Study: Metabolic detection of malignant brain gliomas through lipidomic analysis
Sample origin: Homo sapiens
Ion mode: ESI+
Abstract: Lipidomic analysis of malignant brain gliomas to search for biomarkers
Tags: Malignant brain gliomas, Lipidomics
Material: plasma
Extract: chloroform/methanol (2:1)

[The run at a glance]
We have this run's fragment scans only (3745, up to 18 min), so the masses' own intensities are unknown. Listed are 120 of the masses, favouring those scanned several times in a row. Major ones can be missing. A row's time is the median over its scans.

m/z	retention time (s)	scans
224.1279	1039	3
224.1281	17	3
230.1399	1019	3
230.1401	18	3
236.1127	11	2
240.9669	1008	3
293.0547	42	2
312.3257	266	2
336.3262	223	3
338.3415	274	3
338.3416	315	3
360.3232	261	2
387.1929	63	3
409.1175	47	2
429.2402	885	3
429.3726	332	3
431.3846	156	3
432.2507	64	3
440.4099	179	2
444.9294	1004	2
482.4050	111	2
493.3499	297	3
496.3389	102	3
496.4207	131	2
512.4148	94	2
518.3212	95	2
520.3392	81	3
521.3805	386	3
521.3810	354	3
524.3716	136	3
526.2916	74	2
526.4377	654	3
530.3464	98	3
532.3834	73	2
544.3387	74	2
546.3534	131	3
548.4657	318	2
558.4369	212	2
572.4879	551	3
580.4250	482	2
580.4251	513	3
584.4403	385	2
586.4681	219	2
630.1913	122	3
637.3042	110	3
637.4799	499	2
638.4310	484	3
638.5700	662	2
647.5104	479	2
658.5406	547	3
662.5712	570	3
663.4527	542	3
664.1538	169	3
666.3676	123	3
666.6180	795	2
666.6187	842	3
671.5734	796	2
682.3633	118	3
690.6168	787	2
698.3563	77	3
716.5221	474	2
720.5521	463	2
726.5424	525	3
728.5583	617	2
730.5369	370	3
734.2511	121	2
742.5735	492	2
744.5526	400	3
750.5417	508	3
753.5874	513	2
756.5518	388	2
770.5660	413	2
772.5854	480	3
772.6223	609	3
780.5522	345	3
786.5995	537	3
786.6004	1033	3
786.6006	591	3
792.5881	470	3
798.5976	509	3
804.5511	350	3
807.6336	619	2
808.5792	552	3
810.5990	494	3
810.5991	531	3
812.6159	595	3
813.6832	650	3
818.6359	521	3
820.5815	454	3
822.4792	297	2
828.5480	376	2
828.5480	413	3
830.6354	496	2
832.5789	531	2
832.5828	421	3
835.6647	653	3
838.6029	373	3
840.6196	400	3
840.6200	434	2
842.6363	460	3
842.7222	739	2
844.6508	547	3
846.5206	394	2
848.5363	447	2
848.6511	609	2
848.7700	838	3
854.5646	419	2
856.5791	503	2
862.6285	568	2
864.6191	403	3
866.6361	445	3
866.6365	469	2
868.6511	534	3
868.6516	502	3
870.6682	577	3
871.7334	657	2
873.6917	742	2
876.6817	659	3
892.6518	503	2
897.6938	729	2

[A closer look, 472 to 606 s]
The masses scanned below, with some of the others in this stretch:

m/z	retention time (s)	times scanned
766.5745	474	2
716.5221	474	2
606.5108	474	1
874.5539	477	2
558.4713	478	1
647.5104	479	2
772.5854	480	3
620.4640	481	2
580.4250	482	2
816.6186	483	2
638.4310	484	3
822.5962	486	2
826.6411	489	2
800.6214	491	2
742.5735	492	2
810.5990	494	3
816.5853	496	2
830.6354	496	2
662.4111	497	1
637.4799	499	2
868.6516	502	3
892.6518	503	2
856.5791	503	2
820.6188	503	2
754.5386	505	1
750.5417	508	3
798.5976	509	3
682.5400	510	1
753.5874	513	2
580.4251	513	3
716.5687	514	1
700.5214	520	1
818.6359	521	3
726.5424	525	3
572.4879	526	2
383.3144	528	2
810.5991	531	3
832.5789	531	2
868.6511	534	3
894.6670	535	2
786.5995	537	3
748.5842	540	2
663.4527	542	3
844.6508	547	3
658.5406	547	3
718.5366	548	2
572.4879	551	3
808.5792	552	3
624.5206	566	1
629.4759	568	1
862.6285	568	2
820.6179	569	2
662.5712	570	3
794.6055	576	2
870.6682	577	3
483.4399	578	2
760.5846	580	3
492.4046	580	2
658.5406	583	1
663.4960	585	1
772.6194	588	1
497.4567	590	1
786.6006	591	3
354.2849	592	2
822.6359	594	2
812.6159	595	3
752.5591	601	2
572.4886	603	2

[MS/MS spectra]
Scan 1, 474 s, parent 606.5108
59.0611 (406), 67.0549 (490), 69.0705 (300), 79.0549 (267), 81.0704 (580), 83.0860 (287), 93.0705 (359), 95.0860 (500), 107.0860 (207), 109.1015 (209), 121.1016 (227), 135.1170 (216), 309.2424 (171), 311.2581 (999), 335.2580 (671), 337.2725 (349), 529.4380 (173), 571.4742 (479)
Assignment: diacylglycerol; DG 34:4; C37H64O5; [M+NH4]+.
Annotated peaks:
  67.0549 C5H7+
  69.0705 C5H9+
  79.0549 C6H7+
  81.0704 C6H9+
  83.0860 C6H11+
  93.0705 C7H9+
  95.0860 C7H11+
  107.0860 C8H11+
  109.1015 C8H13+
  121.1016 C9H13+
  135.1170 C10H15+
  309.2424 C19H33O3+
  311.2581 C19H35O3+
  335.2580 C21H35O3+
  571.4742 C37H63O4+ (loss of H2O + NH3)

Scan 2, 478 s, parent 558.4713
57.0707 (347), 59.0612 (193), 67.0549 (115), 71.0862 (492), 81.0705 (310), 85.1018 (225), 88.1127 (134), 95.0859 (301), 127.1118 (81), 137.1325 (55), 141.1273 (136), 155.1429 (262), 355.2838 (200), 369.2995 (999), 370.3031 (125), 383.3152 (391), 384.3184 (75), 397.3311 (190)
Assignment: C32H64NO6+; most likely C32H60O6 as [M+NH4]+. No structure assigned. (p = 1.00). Class: Glycerolipids.
Annotated peaks:
  57.0707 C4H9+
  67.0549 C5H7+
  71.0862 C5H11+
  81.0705 C6H9+
  85.1018 C6H13+
  95.0859 C7H11+
  127.1118 C8H15O+
  137.1325 C10H17+
  141.1273 C9H17O+
  155.1429 C10H19O+
  355.2838 C21H39O4+
  369.2995 C22H41O4+
  383.3152 C23H43O4+
  397.3311 C24H45O4+

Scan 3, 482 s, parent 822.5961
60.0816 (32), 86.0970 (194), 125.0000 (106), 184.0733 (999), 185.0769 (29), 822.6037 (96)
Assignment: Tentative composition C45H86NNaO8P+. (p = 0.85). Class: Glycerophospholipids. Another ion of the same compound would help confirm this.
Annotated peaks:
  86.0970 C5H12N+
  822.6037 C45H86NNaO8P+ (precursor)

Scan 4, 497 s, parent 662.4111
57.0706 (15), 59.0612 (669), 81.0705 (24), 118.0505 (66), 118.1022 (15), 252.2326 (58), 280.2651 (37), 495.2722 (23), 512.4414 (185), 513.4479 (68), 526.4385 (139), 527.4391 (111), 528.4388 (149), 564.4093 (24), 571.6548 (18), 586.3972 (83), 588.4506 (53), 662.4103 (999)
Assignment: Low-mass fragments fit 118.0505 C4H8NO3+, 59.0612 C2H7N2+. Formula: undetermined. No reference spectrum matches.

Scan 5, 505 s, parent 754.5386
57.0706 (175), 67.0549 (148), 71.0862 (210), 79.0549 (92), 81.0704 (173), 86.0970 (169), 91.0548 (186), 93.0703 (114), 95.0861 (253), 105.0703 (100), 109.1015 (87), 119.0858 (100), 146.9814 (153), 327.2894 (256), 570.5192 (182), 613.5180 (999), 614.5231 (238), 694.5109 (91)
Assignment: C42H77NO8P+; most likely C42H76NO8P as [M+H]+. No structure assigned. (p = 0.97). Class: Glycerophospholipids.
Annotated peaks:
  57.0706 C4H9+
  67.0549 C5H7+
  71.0862 C5H11+
  79.0549 C6H7+
  81.0704 C6H9+
  86.0970 C5H12N+
  91.0548 C7H7+
  93.0703 C7H9+
  95.0861 C7H11+
  105.0703 C8H9+
  109.1015 C8H13+
  119.0858 C9H11+
  327.2894 C20H39O3+
  613.5180 C40H69O4+

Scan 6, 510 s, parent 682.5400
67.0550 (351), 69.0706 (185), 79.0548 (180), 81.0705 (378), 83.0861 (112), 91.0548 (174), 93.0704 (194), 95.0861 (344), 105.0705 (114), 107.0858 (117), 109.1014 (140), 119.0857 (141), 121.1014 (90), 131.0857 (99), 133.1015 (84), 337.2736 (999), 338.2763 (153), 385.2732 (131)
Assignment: diacylglycerol; DG 18:2_22:6; C43H68O5; [M+NH4]+.
Annotated peaks:
  67.0550 C5H7+
  69.0706 C5H9+
  79.0548 C6H7+
  81.0705 C6H9+
  83.0861 C6H11+
  91.0548 C7H7+
  93.0704 C7H9+
  95.0861 C7H11+
  105.0705 C8H9+
  107.0858 C8H11+
  109.1014 C8H13+
  119.0857 C9H11+
  121.1014 C9H13+
  131.0857 C10H11+
  133.1015 C10H13+
  337.2736 C21H37O3+
  385.2732 C25H37O3+

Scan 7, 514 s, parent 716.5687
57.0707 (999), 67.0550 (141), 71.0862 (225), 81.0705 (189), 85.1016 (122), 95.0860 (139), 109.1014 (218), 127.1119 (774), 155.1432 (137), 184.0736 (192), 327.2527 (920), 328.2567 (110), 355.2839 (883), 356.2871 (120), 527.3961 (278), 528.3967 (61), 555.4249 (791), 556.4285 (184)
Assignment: C40H78NO9+; most likely C40H74O9 as [M+NH4]+. No structure assigned. (p = 0.95). Class: Glycerolipids.
Candidates for C40H74O9 [M+NH4]+, with the chance of each:
  CCCCCCCCCC(=O)OC(COCC(COC(=O)CCCCCCC)OC(=O)CCCCCCC)COC(=O)CCCCCCC (in silico) (0.07)
  CCCCCCCCCC(=O)OCC(COCC(COC(=O)CCCCCCC)OC(=O)CCCCCCC)OC(=O)CCCCCCC (in silico) (0.06)
  other (0.87)
Annotated peaks:
  57.0707 C4H9+
  67.0550 C5H7+
  71.0862 C5H11+
  81.0705 C6H9+
  85.1016 C6H13+
  95.0860 C7H11+
  109.1014 C8H13+
  127.1119 C8H15O+
  155.1432 C10H19O+
  327.2527 C19H35O4+
  355.2839 C21H39O4+
  527.3961 C30H55O7+
  555.4249 C32H59O7+

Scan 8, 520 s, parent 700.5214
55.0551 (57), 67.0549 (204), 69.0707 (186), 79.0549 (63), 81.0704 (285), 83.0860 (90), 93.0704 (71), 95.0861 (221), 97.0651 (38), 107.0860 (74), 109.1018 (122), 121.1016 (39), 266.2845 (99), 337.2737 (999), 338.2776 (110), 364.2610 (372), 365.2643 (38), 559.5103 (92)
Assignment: Composition C39H75NO7P+; not identified further. (p = 1.00). Class: Glycerophospholipids.
Annotated peaks:
  55.0551 C4H7+
  67.0549 C5H7+
  69.0707 C5H9+
  79.0549 C6H7+
  81.0704 C6H9+
  83.0860 C6H11+
  93.0704 C7H9+
  95.0861 C7H11+
  107.0860 C8H11+
  109.1018 C8H13+
  266.2845 C18H36N+
  337.2737 C21H37O3+
  364.2610 C18H39NO4P+
  559.5103 C37H67O3+

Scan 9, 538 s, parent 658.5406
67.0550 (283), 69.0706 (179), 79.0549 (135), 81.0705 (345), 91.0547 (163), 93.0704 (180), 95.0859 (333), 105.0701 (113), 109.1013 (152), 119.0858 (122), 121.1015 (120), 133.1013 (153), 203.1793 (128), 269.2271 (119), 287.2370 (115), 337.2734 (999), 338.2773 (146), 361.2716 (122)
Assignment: C41H72NO5+; most likely C41H68O5 as [M+NH4]+. No structure assigned. (p = 0.99). Class: Glycerolipids.
Annotated peaks:
  67.0550 C5H7+
  69.0706 C5H9+
  79.0549 C6H7+
  81.0705 C6H9+
  91.0547 C7H7+
  93.0704 C7H9+
  95.0859 C7H11+
  105.0701 C8H9+
  109.1013 C8H13+
  119.0858 C9H11+
  121.1015 C9H13+
  133.1013 C10H13+
  203.1793 C15H23+
  269.2271 C20H29+
  287.2370 C20H31O+
  337.2734 C21H37O3+

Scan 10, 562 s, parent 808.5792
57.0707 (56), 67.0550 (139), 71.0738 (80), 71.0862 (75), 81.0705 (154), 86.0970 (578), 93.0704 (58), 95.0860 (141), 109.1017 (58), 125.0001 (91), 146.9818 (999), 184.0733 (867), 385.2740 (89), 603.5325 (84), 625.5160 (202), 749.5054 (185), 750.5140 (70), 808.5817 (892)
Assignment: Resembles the [M+Na]+ spectrum of PC 34:1 (m/z 782.5670); the precursor differs by +C2H2. Formula C44H84NO8P, [M+Na]+. The formula is firmer than the structure.
Annotated peaks:
  71.0862 C5H11+
  81.0705 C6H9+
  86.0970 C5H12N+
  95.0860 C7H11+
  109.1017 C8H13+
  146.9818 C2H5NaO4P+
  808.5817 C44H84NNaO8P+ (precursor)

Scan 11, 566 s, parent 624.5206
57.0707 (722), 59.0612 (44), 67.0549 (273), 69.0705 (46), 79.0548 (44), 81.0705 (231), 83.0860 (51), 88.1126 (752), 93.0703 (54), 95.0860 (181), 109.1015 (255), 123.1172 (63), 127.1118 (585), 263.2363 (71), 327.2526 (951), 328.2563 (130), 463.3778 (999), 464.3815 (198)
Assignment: Composition C37H70NO6+; not identified further. (p = 0.99). Class: Glycerolipids.
Annotated peaks:
  57.0707 C4H9+
  67.0549 C5H7+
  69.0705 C5H9+
  79.0548 C6H7+
  81.0705 C6H9+
  83.0860 C6H11+
  93.0703 C7H9+
  95.0860 C7H11+
  109.1015 C8H13+
  123.1172 C9H15+
  127.1118 C8H15O+
  327.2526 C19H35O4+
  463.3778 C29H51O4+

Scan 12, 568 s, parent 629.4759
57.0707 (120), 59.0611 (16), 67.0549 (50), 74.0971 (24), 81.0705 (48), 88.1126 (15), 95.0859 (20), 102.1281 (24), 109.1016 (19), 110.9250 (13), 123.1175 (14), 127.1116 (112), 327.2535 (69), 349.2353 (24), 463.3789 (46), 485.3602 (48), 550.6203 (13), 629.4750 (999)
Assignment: Tentative composition C37H66NaO6+.
Annotated peaks:
  57.0707 C4H9+
  67.0549 C5H7+
  81.0705 C6H9+
  95.0859 C7H11+
  109.1016 C8H13+
  123.1175 C9H15+
  127.1116 C8H15O+
  349.2353 C19H34NaO4+
  485.3602 C29H50NaO4+
  629.4750 C37H66NaO6+ (precursor)

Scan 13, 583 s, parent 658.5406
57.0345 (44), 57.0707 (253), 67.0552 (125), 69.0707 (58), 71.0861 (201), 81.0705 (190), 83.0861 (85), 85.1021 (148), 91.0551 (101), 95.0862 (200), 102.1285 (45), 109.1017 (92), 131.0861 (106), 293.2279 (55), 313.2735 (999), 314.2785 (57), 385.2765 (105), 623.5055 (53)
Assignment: Fragments are those of a diacylglycerol. Mass fits DG 16:0_22:6, C41H68O5, as [M+NH4]+.
Annotated peaks:
  57.0345 C3H5O+
  57.0707 C4H9+
  67.0552 C5H7+
  69.0707 C5H9+
  71.0861 C5H11+
  81.0705 C6H9+
  83.0861 C6H11+
  85.1021 C6H13+
  91.0551 C7H7+
  95.0862 C7H11+
  102.1285 C6H16N+
  109.1017 C8H13+
  131.0861 C10H11+
  293.2279 C22H29+
  313.2735 C19H37O3+
  385.2765 C25H37O3+
  623.5055 C41H67O4+ (loss of H2O + NH3)

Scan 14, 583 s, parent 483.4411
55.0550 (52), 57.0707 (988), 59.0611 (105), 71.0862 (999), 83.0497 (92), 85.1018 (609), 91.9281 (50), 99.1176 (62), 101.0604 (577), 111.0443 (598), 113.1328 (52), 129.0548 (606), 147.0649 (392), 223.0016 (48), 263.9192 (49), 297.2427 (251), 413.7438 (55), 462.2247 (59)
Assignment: C30H59O4+; most likely C30H58O4 as [M+H]+. No structure assigned. (p = 0.98). Class: Fatty Acyls.
Candidates for C30H58O4 [M+H]+, with the chance of each:
  bis(10-methylundecyl) hexanedioate, CC(C)CCCCCCCCCOC(=O)CCCCC(=O)OCCCCCCCCCC(C)C (0.24)
  didodecyl hexanedioate, CCCCCCCCCCCCOC(=O)CCCCC(=O)OCCCCCCCCCCCC (0.09)
  bis(2-ethyldecyl) hexanedioate, CCCCCCCCC(CC)COC(=O)CCCCC(=O)OCC(CC)CCCCCCCC (0.05)
  bis(2-butyloctyl) hexanedioate, CCCCCCC(CCCC)COC(=O)CCCCC(=O)OCC(CCCC)CCCCCC (0.04)
  other (0.58)
Annotated peaks:
  55.0550 C4H7+
  57.0707 C4H9+
  71.0862 C5H11+
  83.0497 C5H7O+
  85.1018 C6H13+
  99.1176 C7H15+
  101.0604 C5H9O2+
  111.0443 C6H7O2+
  113.1328 C8H17+
  129.0548 C6H9O3+
  147.0649 C6H11O4+
  297.2427 C18H33O3+

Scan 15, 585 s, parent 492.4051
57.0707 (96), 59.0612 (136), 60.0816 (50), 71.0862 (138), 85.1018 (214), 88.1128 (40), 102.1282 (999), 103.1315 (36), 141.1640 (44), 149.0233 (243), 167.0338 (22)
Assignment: Composition C30H54NO4+; not identified further. (p = 0.97). Class: Benzene and substituted derivatives.
Annotated peaks:
  57.0707 C4H9+
  71.0862 C5H11+
  85.1018 C6H13+
  141.1640 C10H21+
  149.0233 C8H5O3+

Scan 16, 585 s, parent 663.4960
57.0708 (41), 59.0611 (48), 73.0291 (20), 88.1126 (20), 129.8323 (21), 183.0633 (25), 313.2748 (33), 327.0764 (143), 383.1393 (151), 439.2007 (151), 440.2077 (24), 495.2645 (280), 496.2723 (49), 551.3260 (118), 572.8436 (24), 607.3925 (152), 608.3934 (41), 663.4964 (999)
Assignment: Elutes with scan 13, and together they fit one molecule, C41H68O5, as [M+NH4]+ there and [M+Na]+ here. That would make the ion C41H68NaO5+.

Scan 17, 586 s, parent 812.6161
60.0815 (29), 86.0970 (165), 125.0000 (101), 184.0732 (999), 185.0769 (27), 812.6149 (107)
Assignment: Level 3: PC 38:3 | C46H86NO8P | [M+H]+. Only the total of carbons and double bonds is known.
Annotated peaks:
  86.0970 C5H12N+
  125.0000 C2H6O4P+
  184.0732 C5H15NO4P+
  812.6149 C46H87NO8P+ (precursor)

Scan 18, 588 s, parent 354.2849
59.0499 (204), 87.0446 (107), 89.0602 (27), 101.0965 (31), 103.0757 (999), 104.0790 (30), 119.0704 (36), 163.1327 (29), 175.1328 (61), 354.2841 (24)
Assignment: C17H40NO6+; most likely C17H36O6 as [M+NH4]+. No structure assigned. (p = 0.95). Class: Organooxygen compounds.
Candidates for C17H36O6 [M+NH4]+, with the chance of each:
  CCCCOCCOCCOCOCCOCCOCCCC (0.42)
  other (0.58)
Annotated peaks:
  59.0499 C3H7O+
  87.0446 C4H7O2+
  103.0757 C5H11O2+
  175.1328 C9H19O3+
  354.2841 C17H40NO6+ (precursor)

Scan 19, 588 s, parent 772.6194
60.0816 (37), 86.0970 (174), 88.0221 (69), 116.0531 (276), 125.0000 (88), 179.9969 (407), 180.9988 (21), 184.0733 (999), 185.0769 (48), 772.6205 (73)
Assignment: ether phosphatidylcholine; PC O-36:2; C44H86NO7P; [M+H]+.
Annotated peaks:
  86.0970 C5H12N+
  125.0000 C2H6O4P+
  179.9969 C8H5O3P+•
  184.0733 C5H15NO4P+
  772.6205 C44H87NO7P+ (precursor)

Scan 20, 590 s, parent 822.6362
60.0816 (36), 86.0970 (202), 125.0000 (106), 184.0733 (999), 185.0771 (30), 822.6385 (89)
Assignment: Level 3: PC O-40:5 | C48H88NO7P | [M+H]+.
Annotated peaks:
  86.0970 C5H12N+
  125.0000 C2H6O4P+
  184.0733 C5H15NO4P+
  822.6385 C48H89NO7P+ (precursor)

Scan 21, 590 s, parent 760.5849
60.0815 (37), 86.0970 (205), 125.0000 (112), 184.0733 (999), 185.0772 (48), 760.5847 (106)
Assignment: Level 3: PC 34:1 | C42H82NO8P | [M+H]+.
Annotated peaks:
  86.0970 C5H12N+
  125.0000 C2H6O4P+
  184.0733 C5H15NO4P+
  760.5847 C42H83NO8P+ (precursor)

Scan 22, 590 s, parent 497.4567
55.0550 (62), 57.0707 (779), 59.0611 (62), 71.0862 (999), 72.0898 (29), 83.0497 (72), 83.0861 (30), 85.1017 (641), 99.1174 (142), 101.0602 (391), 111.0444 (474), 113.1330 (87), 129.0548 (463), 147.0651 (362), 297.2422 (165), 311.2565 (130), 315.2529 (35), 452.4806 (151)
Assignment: Composition C31H61O4+; not identified further. (p = 0.99). Class: Fatty Acyls.
Annotated peaks:
  55.0550 C4H7+
  57.0707 C4H9+
  71.0862 C5H11+
  83.0497 C5H7O+
  85.1017 C6H13+
  99.1174 C7H15+
  101.0602 C5H9O2+
  111.0444 C6H7O2+
  113.1330 C8H17+
  129.0548 C6H9O3+
  147.0651 C6H11O4+
  297.2422 C18H33O3+

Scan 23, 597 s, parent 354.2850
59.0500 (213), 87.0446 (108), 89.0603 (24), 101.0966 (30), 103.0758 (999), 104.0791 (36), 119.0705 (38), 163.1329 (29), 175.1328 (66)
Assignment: C17H40NO6+; most likely C17H36O6 as [M+NH4]+. No structure assigned. (p = 0.95). Class: Organooxygen compounds.
Candidates for C17H36O6 [M+NH4]+, with the chance of each:
  CCCCOCCOCCOCOCCOCCOCCCC (0.42)
  other (0.58)
Annotated peaks:
  59.0500 C3H7O+
  87.0446 C4H7O2+
  103.0758 C5H11O2+
  175.1328 C9H19O3+

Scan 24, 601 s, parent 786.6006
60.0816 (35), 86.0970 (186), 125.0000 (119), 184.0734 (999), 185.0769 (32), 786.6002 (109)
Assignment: phosphatidylcholine; PC 36:2; C44H84NO8P; [M+H]+.
Annotated peaks:
  86.0970 C5H12N+
  125.0000 C2H6O4P+
  184.0734 C5H15NO4P+
  786.6002 C44H85NO8P+ (precursor)

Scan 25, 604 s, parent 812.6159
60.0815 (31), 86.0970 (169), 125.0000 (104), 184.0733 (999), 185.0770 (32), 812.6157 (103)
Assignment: [M+H]+ of PC 38:3, C46H86NO8P (rule-based lipid annotation). Sum composition; the individual chains are not resolved.
Annotated peaks:
  86.0970 C5H12N+
  125.0000 C2H6O4P+
  184.0733 C5H15NO4P+
  812.6157 C46H87NO8P+ (precursor)

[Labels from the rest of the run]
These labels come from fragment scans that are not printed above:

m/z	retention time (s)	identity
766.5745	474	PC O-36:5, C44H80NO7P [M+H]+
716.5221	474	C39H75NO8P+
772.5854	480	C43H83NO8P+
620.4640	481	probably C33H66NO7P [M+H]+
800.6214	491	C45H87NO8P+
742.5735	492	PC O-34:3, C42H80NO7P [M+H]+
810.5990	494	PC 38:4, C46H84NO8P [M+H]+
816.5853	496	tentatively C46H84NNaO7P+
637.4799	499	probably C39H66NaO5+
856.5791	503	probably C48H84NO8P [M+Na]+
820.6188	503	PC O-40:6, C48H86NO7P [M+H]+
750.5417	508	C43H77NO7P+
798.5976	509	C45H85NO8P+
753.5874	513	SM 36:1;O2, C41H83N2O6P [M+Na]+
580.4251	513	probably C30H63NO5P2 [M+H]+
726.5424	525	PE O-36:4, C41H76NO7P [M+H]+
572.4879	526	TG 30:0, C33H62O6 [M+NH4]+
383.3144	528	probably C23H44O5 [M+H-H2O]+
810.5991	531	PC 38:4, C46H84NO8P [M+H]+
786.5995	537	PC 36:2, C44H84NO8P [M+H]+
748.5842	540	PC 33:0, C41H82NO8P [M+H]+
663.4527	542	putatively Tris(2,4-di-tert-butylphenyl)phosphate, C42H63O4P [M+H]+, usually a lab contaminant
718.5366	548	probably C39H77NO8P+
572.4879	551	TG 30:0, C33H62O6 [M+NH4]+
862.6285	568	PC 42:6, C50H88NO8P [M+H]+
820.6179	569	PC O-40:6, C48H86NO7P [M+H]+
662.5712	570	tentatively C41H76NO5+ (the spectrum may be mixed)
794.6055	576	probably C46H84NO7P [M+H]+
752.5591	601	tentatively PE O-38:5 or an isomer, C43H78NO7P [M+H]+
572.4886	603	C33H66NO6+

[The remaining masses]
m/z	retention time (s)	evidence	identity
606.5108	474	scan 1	DG 34:4, C37H64O5 [M+NH4]+
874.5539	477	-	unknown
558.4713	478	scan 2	probably C32H60O6 [M+NH4]+
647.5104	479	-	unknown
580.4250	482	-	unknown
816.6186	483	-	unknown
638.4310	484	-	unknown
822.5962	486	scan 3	tentatively C45H86NNaO8P+
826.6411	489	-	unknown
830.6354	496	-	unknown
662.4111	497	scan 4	unknown
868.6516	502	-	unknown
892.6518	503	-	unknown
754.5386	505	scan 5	probably C42H76NO8P [M+H]+
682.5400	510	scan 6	DG 18:2_22:6, C43H68O5 [M+NH4]+
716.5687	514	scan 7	probably C40H74O9 [M+NH4]+
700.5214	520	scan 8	C39H75NO7P+
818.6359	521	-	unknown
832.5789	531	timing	probably [M+Na]+ of the molecule that gives 810.5991 (PC 38:4)
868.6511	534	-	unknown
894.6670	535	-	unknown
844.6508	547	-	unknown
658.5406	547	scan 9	probably C41H68O5 [M+NH4]+
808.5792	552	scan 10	probably C44H84NO8P [M+Na]+
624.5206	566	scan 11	C37H70NO6+
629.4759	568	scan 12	tentatively C37H66NaO6+
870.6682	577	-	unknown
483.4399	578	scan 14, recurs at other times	probably C30H58O4 [M+H]+ (perhaps background, or a peak's tail)
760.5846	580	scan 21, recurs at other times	PC 34:1, C42H82NO8P [M+H]+ (perhaps background, or a peak's tail)
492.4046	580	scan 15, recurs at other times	C30H54NO4+ (perhaps background, or a peak's tail)
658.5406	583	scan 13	DG 16:0_22:6, C41H68O5 [M+NH4]+
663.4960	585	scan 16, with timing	probably [M+Na]+ of the molecule that gives 658.5406 (DG 16:0_22:6)
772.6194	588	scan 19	PC O-36:2, C44H86NO7P [M+H]+
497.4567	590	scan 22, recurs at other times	C31H61O4+ (perhaps background, or a peak's tail)
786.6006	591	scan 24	PC 36:2, C44H84NO8P [M+H]+
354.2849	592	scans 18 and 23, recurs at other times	probably C17H36O6 [M+NH4]+ (perhaps background, or a peak's tail)
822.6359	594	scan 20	PC O-40:5, C48H88NO7P [M+H]+
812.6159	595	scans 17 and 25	PC 38:3, C46H86NO8P [M+H]+

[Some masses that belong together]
- At 531 s, 2 masses probably come from one molecule, PC 38:4 (C46H84NO8P): 810.5991 [M+H]+ and 832.5789 [M+Na]+.
- At 583 s, 2 masses probably come from one molecule, DG 16:0_22:6 (C41H68O5): 658.5406 [M+NH4]+ and 663.4960 [M+Na]+.